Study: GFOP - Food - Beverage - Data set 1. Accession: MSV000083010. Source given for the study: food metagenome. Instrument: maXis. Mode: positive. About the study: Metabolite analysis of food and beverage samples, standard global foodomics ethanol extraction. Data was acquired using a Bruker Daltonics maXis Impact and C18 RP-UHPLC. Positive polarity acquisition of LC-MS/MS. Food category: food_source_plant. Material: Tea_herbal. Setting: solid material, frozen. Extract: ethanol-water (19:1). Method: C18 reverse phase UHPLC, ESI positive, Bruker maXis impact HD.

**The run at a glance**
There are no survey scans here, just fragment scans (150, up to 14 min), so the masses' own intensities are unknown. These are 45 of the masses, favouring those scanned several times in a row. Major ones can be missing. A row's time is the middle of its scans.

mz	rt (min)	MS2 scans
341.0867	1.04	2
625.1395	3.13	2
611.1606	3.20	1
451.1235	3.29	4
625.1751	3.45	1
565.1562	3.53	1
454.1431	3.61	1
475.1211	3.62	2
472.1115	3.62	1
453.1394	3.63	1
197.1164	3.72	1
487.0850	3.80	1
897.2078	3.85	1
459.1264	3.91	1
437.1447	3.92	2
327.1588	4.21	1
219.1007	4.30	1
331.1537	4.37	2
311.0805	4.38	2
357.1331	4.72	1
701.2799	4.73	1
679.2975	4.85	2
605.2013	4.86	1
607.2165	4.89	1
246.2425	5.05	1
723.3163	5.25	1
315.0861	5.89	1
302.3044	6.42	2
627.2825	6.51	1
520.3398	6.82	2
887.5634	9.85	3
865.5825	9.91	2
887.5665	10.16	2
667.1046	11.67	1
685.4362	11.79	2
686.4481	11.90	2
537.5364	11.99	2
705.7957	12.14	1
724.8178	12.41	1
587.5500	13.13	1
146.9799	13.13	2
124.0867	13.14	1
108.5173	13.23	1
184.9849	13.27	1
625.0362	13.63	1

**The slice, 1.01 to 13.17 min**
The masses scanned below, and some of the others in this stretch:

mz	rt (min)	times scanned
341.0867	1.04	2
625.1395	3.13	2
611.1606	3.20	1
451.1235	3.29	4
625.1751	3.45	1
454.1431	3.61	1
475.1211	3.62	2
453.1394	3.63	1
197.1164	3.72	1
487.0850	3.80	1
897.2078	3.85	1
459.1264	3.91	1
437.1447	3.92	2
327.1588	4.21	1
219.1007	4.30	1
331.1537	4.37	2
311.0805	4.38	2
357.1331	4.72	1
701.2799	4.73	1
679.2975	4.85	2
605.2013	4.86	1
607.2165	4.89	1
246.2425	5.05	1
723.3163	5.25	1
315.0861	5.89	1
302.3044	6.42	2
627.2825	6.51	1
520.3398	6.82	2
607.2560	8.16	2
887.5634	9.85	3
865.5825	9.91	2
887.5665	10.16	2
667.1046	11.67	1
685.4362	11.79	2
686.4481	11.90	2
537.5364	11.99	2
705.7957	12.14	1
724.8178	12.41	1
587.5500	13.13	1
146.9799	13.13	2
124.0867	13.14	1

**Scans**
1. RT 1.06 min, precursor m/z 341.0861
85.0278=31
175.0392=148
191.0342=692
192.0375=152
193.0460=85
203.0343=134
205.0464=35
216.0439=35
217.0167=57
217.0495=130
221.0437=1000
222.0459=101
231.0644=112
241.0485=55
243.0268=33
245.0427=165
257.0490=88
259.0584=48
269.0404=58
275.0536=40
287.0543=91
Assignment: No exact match. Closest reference: Isobiflorin, Cc1cc(=O)c2c(O)cc(O)c(C3OC(CO)C(O)C(O)C3O)c2o1 ([M+H]+ 355.1024), shifted by -14.0157 (-CH2). Ion C15H17O9+, neutral C15H16O9. The scaffold is a hypothesis.
Peaks:
175.0392 = C10H7O3+
191.0342 = C10H7O4+
203.0343 = C11H7O4+
217.0495 = C12H9O4+
221.0437 = C11H9O5+
231.0644 = C13H11O4+
243.0268 = C13H7O5+
245.0427 = C13H9O5+
259.0584 = C14H11O5+
275.0536 = C14H11O6+
287.0543 = C15H11O6+

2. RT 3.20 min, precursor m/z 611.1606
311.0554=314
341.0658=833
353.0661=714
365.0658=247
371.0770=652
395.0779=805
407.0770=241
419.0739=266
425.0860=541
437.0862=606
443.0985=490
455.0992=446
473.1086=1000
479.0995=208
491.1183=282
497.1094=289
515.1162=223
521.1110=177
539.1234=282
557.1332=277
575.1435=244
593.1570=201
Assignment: Composition C27H31O16+; not identified further.
Peaks:
311.0554 = C17H11O6+
341.0658 = C18H13O7+
353.0661 = C19H13O7+
371.0770 = C19H15O8+
443.0985 = C22H19O10+
455.0992 = C16H23O15+
473.1086 = C23H21O11+
479.0995 = C18H23O15+
491.1183 = C23H23O12+
497.1094 = C18H25O16+
515.1162 = C25H23O12+
521.1110 = C20H25O16+

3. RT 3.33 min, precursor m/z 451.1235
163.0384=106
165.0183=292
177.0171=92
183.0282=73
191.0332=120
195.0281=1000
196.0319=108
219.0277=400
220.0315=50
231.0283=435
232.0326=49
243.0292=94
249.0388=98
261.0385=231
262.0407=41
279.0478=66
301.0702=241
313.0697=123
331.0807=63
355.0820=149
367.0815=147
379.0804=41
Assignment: [M+H]+ of 2-(3,4-dihydroxyphenyl)-5,7-dihydroxy-6-[3,4,5-trihydroxy-6-(hydroxymethyl)oxan-2-yl]-2,3-dihydrochromen-4-one (C21H22O11); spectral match. O=C1CC(c2ccc(O)c(O)c2)Oc2cc(O)c(C3OC(CO)C(O)C(O)C3O)c(O)c21.
Peaks:
163.0384 = C9H7O3+
165.0183 = C8H5O4+
177.0171 = C9H5O4+
183.0282 = C8H7O5+
191.0332 = C10H7O4+
195.0281 = C9H7O5+
219.0277 = C11H7O5+
231.0283 = C12H7O5+
243.0292 = C13H7O5+
249.0388 = C12H9O6+
261.0385 = C13H9O6+
279.0478 = C13H11O7+
301.0702 = C16H13O6+
313.0697 = C17H13O6+
331.0807 = C17H15O7+
355.0820 = C19H15O7+
367.0815 = C20H15O7+
379.0804 = C21H15O7+

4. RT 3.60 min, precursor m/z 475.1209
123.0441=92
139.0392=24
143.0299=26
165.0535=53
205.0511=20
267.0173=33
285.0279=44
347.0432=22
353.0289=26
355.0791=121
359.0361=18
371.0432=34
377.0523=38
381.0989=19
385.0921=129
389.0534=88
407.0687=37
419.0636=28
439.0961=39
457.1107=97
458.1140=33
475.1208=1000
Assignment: Tentatively Aspalathin, O=C(CCc1ccc(O)c(O)c1)c1c(O)cc(O)c(C2OC(CO)C(O)C(O)C2O)c1O or a related isomer (C21H24O11, [M+Na]+).
Structure candidates for C21H24O11 [M+Na]+, most likely first:
Aspalathin, O=C(CCc1ccc(O)c(O)c1)c1c(O)cc(O)c(C2OC(CO)C(O)C(O)C2O)c1O, p=0.27
O=C(Cc1ccc(O)c(O)c1)Cc1c(O)cc(O)c(C2OC(CO)C(O)C(O)C2O)c1O, p=0.04
epicatechin 8-C-beta-D-glucopyranoside, OCC1OC(c2c(O)cc(O)c3c2OC(c2ccc(O)c(O)c2)C(O)C3)C(O)C(O)C1O, p=0.04
Catechin 6-C-glucoside, OCC1OC(c2c(O)cc3c(c2O)CC(O)C(c2ccc(O)c(O)c2)O3)C(O)C(O)C1O, p=0.04
none of these, p=0.61
Peaks:
123.0441 = C7H7O2+
139.0392 = C7H7O3+
165.0535 = C9H9O3+
359.0361 = C15H12NaO9+
385.0921 = C20H17O8+
457.1107 = C21H22NaO10+
475.1208 = C21H24NaO11+ precursor

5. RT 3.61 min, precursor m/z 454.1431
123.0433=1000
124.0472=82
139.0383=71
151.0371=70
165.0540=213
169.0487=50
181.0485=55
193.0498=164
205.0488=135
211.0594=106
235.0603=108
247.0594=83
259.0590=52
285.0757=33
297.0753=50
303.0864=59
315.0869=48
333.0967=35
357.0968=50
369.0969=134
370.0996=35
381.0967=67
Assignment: Tentatively Aspalathin, O=C(CCc1ccc(O)c(O)c1)c1c(O)cc(O)c(C2OC(CO)C(O)C(O)C2O)c1O or a related isomer (C21H24O11, [M+H]+). What was isolated is the M+1 isotope of that ion.

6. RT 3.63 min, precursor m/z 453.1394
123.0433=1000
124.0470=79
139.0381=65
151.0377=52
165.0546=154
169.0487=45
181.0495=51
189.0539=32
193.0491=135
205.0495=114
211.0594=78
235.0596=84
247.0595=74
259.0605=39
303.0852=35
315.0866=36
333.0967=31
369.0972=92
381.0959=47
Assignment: Appears at about the same time as scan 4, and together they fit one molecule, C21H24O11, as [M+Na]+ there and [M+H]+ here. Likely Aspalathin, O=C(CCc1ccc(O)c(O)c1)c1c(O)cc(O)c(C2OC(CO)C(O)C(O)C2O)c1O or a close isomer (C21H24O11, [M+H]+).
Structure candidates for C21H24O11 [M+H]+, most likely first:
Aspalathin, O=C(CCc1ccc(O)c(O)c1)c1c(O)cc(O)c(C2OC(CO)C(O)C(O)C2O)c1O, p=0.21
none of these, p=0.79
Peaks:
123.0433 = C7H7O2+
139.0381 = C7H7O3+
151.0377 = C8H7O3+
165.0546 = C9H9O3+
169.0487 = C8H9O4+
181.0495 = C9H9O4+
193.0491 = C10H9O4+
205.0495 = C11H9O4+
211.0594 = C10H11O5+
235.0596 = C12H11O5+
247.0595 = C13H11O5+
369.0972 = C20H17O7+
381.0959 = C21H17O7+

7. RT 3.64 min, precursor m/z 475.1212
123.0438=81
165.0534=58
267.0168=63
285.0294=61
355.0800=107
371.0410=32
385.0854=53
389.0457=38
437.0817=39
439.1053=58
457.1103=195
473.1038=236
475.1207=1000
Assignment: Elutes with scan 6, and together they fit one molecule, C21H24O11, as [M+H]+ there and [M+Na]+ here. So this ion is probably C21H24NaO11+.

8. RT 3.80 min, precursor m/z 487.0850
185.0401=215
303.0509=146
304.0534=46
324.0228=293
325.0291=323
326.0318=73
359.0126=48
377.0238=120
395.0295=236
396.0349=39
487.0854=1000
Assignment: Hyperoside, O=c1c(OC2OC(CO)C(O)C(O)C2O)c(-c2ccc(O)c(O)c2)oc2cc(O)cc(O)c12 or a close isomer (C21H20O12, [M+Na]+). Likely class: Flavonoids.
Structure candidates for C21H20O12 [M+Na]+, most likely first:
Hyperoside, O=c1c(OC2OC(CO)C(O)C(O)C2O)c(-c2ccc(O)c(O)c2)oc2cc(O)cc(O)c12, p=0.41
Spiraeoside, O=c1c(O)c(-c2ccc(OC3OC(CO)C(O)C(O)C3O)c(O)c2)oc2cc(O)cc(O)c12, p=0.04
none of these, p=0.55
Peaks:
303.0509 = C15H11O7+
324.0228 = C15H9NaO7+•
325.0291 = C15H10NaO7+
487.0854 = C21H20NaO12+ precursor

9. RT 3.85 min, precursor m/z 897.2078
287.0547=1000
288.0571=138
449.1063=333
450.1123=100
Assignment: Composition C42H41O22+; not identified further.
Peaks:
287.0547 = C15H11O6+
449.1063 = C21H21O11+

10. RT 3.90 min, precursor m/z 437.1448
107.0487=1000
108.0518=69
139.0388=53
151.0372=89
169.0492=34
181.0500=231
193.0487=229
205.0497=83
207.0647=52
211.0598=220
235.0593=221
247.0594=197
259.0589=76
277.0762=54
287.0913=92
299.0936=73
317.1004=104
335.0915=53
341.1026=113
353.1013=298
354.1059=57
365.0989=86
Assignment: Likely Nothofagin, O=C(CCc1ccc(O)cc1)c1c(O)cc(O)c(C2OC(CO)C(O)C(O)C2O)c1O or a close isomer (C21H24O10, [M+H]+). Likely class: Linear 1,3-diarylpropanoids.
Structure candidates for C21H24O10 [M+H]+, most likely first:
Nothofagin, O=C(CCc1ccc(O)cc1)c1c(O)cc(O)c(C2OC(CO)C(O)C(O)C2O)c1O, p=0.46
Phloridzin, O=C(CCc1ccc(O)cc1)c1c(O)cc(O)cc1OC1OC(CO)C(O)C(O)C1O, p=0.03
none of these, p=0.51
Peaks:
107.0487 = C7H7O+
139.0388 = C7H7O3+
181.0500 = C9H9O4+
193.0487 = C10H9O4+
205.0497 = C11H9O4+
207.0647 = C11H11O4+
211.0598 = C10H11O5+
235.0593 = C12H11O5+
247.0594 = C13H11O5+
259.0589 = C14H11O5+
287.0913 = C16H15O5+
317.1004 = C17H17O6+
335.0915 = C20H15O5+
341.1026 = C19H17O6+
353.1013 = C20H17O6+
365.0989 = C21H17O6+

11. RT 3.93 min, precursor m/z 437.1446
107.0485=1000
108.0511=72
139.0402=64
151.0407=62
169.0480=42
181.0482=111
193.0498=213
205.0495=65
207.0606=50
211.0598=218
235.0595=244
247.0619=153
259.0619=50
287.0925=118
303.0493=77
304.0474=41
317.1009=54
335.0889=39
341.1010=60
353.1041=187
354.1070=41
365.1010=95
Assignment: Likely Nothofagin, O=C(CCc1ccc(O)cc1)c1c(O)cc(O)c(C2OC(CO)C(O)C(O)C2O)c1O or a close isomer (C21H24O10, [M+H]+). Likely class: Linear 1,3-diarylpropanoids.
Structure candidates for C21H24O10 [M+H]+, most likely first:
Nothofagin, O=C(CCc1ccc(O)cc1)c1c(O)cc(O)c(C2OC(CO)C(O)C(O)C2O)c1O, p=0.46
Phloridzin, O=C(CCc1ccc(O)cc1)c1c(O)cc(O)cc1OC1OC(CO)C(O)C(O)C1O, p=0.03
none of these, p=0.51
Peaks:
107.0485 = C7H7O+
169.0480 = C8H9O4+
181.0482 = C9H9O4+
193.0498 = C10H9O4+
205.0495 = C11H9O4+
211.0598 = C10H11O5+
235.0595 = C12H11O5+
303.0493 = C15H11O7+
317.1009 = C17H17O6+
341.1010 = C19H17O6+
365.1010 = C21H17O6+

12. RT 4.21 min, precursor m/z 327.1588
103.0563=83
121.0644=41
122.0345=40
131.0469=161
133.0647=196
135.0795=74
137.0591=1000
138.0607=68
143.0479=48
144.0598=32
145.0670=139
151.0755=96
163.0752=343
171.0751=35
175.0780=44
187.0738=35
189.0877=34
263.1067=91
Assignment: Composition C20H23O4+; not identified further.
Peaks:
121.0644 = C8H9O+
133.0647 = C9H9O+
135.0795 = C9H11O+
137.0591 = C8H9O2+
143.0479 = C10H7O+
151.0755 = C9H11O2+
163.0752 = C10H11O2+
263.1067 = C18H15O2+

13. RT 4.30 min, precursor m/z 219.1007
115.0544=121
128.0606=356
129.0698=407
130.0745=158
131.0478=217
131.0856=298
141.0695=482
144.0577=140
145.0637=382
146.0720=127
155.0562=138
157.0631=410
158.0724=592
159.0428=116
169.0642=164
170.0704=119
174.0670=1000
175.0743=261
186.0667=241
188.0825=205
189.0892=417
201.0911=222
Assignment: Composition C13H15O3+; not identified further.
Peaks:
115.0544 = C9H7+
128.0606 = C10H8+•
129.0698 = C10H9+
131.0478 = C9H7O+
131.0856 = C10H11+
141.0695 = C11H9+
145.0637 = C10H9O+
146.0720 = C10H10O+•
158.0724 = C11H10O+•
159.0428 = C10H7O2+
169.0642 = C12H9O+
174.0670 = C11H10O2+•
175.0743 = C11H11O2+
186.0667 = C12H10O2+•
188.0825 = C12H12O2+•
189.0892 = C12H13O2+
201.0911 = C13H13O2+

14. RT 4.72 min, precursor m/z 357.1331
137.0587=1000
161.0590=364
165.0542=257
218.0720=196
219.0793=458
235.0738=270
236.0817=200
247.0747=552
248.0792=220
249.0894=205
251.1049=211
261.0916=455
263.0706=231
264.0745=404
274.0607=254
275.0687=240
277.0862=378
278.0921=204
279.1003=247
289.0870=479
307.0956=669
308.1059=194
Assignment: Composition C20H21O6+; not identified further.
Peaks:
137.0587 = C8H9O2+
161.0590 = C10H9O2+
165.0542 = C9H9O3+
218.0720 = C16H10O+•
219.0793 = C16H11O+
235.0738 = C16H11O2+
236.0817 = C16H12O2+•
247.0747 = C17H11O2+
249.0894 = C17H13O2+
251.1049 = C17H15O2+
261.0916 = C18H13O2+
263.0706 = C17H11O3+
274.0607 = C18H10O3+•
275.0687 = C18H11O3+
277.0862 = C18H13O3+
278.0921 = C18H14O3+•
279.1003 = C18H15O3+
307.0956 = C19H15O4+

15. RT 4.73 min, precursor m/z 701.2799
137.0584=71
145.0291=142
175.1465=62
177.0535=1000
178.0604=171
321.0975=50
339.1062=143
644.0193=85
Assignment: Ion C36H45O14+, likely [M+H]+ of C36H44O14; structure open. Likely class: Lignan glycosides.
Structure candidates for C36H44O14 [M+H]+, most likely first:
COc1ccc(C=CC(=O)OCC2OC(Oc3ccc(CC(CO)C(CO)Cc4ccc(O)c(OC)c4)cc3OC)C(O)C(O)C2O)cc1O (in silico), p=0.14
COc1cc(C=CC(=O)OCC2OC(Oc3ccc(CC(CO)C(CO)Cc4ccc(O)c(OC)c4)cc3OC)C(O)C(O)C2O)ccc1O, p=0.09
none of these, p=0.77
Peaks:
137.0584 = C8H9O2+
175.1465 = C13H19+
177.0535 = C10H9O3+
321.0975 = C16H17O7+
339.1062 = C16H19O8+

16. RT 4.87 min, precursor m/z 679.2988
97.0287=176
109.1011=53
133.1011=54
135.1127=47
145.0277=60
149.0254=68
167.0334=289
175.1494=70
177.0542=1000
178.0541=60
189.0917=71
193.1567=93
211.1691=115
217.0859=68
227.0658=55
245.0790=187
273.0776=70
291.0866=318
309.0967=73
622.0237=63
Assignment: Low-mass fragments fit 133.1011 C10H13+, 109.1011 C8H13+, 97.0287 C5H5O2+. Formula: undetermined. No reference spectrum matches.

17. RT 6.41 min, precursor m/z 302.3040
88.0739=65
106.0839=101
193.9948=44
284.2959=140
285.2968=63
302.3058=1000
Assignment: Composition C18H40NO2+; not identified further.

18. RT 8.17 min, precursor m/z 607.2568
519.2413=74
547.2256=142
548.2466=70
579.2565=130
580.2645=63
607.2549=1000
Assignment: Tentatively COCCC(=O)N1CCC(c2cccc(C(Cc3ccccc3)c3ccc(-c4cc(Cl)ccc4-n4cnnn4)cn3)c2)CC1 or a related isomer (C35H35ClN6O2, [M+H]+).

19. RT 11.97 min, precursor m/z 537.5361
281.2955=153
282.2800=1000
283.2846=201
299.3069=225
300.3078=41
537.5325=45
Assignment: Tentatively N-[2-(hexadecanoylamino)ethyl]hexadecanamide, CCCCCCCCCCCCCCCC(=O)NCCNC(=O)CCCCCCCCCCCCCCC or a related isomer (C34H68N2O2, [M+H]+). Likely class: Fatty Acyls.
Peaks:
281.2955 = C18H37N2+
282.2800 = C18H36NO+
537.5325 = C34H69N2O2+ precursor

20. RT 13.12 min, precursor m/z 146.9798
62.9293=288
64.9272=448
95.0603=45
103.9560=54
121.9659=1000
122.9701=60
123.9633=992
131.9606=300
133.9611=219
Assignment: Reads as inorganic or metal-containing ion.

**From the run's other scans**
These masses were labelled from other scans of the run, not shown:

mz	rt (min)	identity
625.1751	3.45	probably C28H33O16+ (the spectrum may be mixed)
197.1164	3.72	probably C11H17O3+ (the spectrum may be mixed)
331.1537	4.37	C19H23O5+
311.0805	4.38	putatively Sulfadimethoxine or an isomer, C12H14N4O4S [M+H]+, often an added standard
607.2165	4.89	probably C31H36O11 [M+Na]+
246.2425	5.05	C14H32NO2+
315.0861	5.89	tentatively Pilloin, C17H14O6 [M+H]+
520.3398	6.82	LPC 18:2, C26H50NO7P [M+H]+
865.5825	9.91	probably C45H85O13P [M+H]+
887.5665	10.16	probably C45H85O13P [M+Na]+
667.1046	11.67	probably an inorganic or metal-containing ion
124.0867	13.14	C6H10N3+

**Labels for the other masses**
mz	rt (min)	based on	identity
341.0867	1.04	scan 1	probably C15H16O9 [M+H]+
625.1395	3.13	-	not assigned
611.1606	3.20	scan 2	C27H31O16+
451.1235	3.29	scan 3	putatively 2-(3,4-dihydroxyphenyl)-5,7-dihydroxy-6-[3,4,5-trihydroxy-6-(hydroxymethyl)oxan-2-yl]-2,3-dihydrochromen-4-one, C21H22O11 [M+H]+
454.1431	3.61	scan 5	perhaps an isotope peak of C21H25O11+
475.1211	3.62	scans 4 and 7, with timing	probably [M+Na]+ of the molecule that gives 453.1394 (likely Aspalathin or an isomer)
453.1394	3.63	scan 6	likely Aspalathin or an isomer, C21H24O11 [M+H]+
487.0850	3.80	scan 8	Hyperoside or an isomer, C21H20O12 [M+Na]+
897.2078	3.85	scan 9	C42H41O22+
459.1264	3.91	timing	probably [M+Na]+ of the molecule that gives 437.1447 (likely Nothofagin or an isomer)
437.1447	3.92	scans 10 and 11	likely Nothofagin or an isomer, C21H24O10 [M+H]+
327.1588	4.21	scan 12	C20H23O4+
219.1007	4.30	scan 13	C13H15O3+
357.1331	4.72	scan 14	C20H21O6+
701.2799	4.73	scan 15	probably C36H44O14 [M+H]+
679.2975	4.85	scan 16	not assigned
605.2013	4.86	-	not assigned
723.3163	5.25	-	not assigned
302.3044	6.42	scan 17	probably C18H40NO2+
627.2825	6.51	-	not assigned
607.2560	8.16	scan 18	tentatively COCCC(=O)N1CCC(c2cccc(C(Cc3ccccc3)c3ccc(-c4cc(Cl)ccc4-n4cnnn4)cn3)c2)CC1 or an isomer, C35H35ClN6O2 [M+H]+
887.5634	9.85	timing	probably [M+Na]+ of the molecule that gives 865.5825 (C45H85O13P)
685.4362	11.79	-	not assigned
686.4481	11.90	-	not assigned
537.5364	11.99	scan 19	tentatively N-[2-(hexadecanoylamino)ethyl]hexadecanamide or an isomer, C34H68N2O2 [M+H]+, usually a lab contaminant
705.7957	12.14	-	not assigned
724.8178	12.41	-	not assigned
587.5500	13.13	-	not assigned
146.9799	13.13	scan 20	probably an inorganic or metal-containing ion

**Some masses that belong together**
- At 3.63 min, 2 masses probably come from one molecule, likely Aspalathin or an isomer (C21H24O11): 453.1394 [M+H]+ and 475.1211 [M+Na]+.
- At 3.92 min, 2 masses probably come from one molecule, likely Nothofagin or an isomer (C21H24O10): 437.1447 [M+H]+ and 459.1264 [M+Na]+.
- At 9.91 min, 2 masses probably come from one molecule, C45H85O13P: 865.5825 [M+H]+ and 887.5634 [M+Na]+.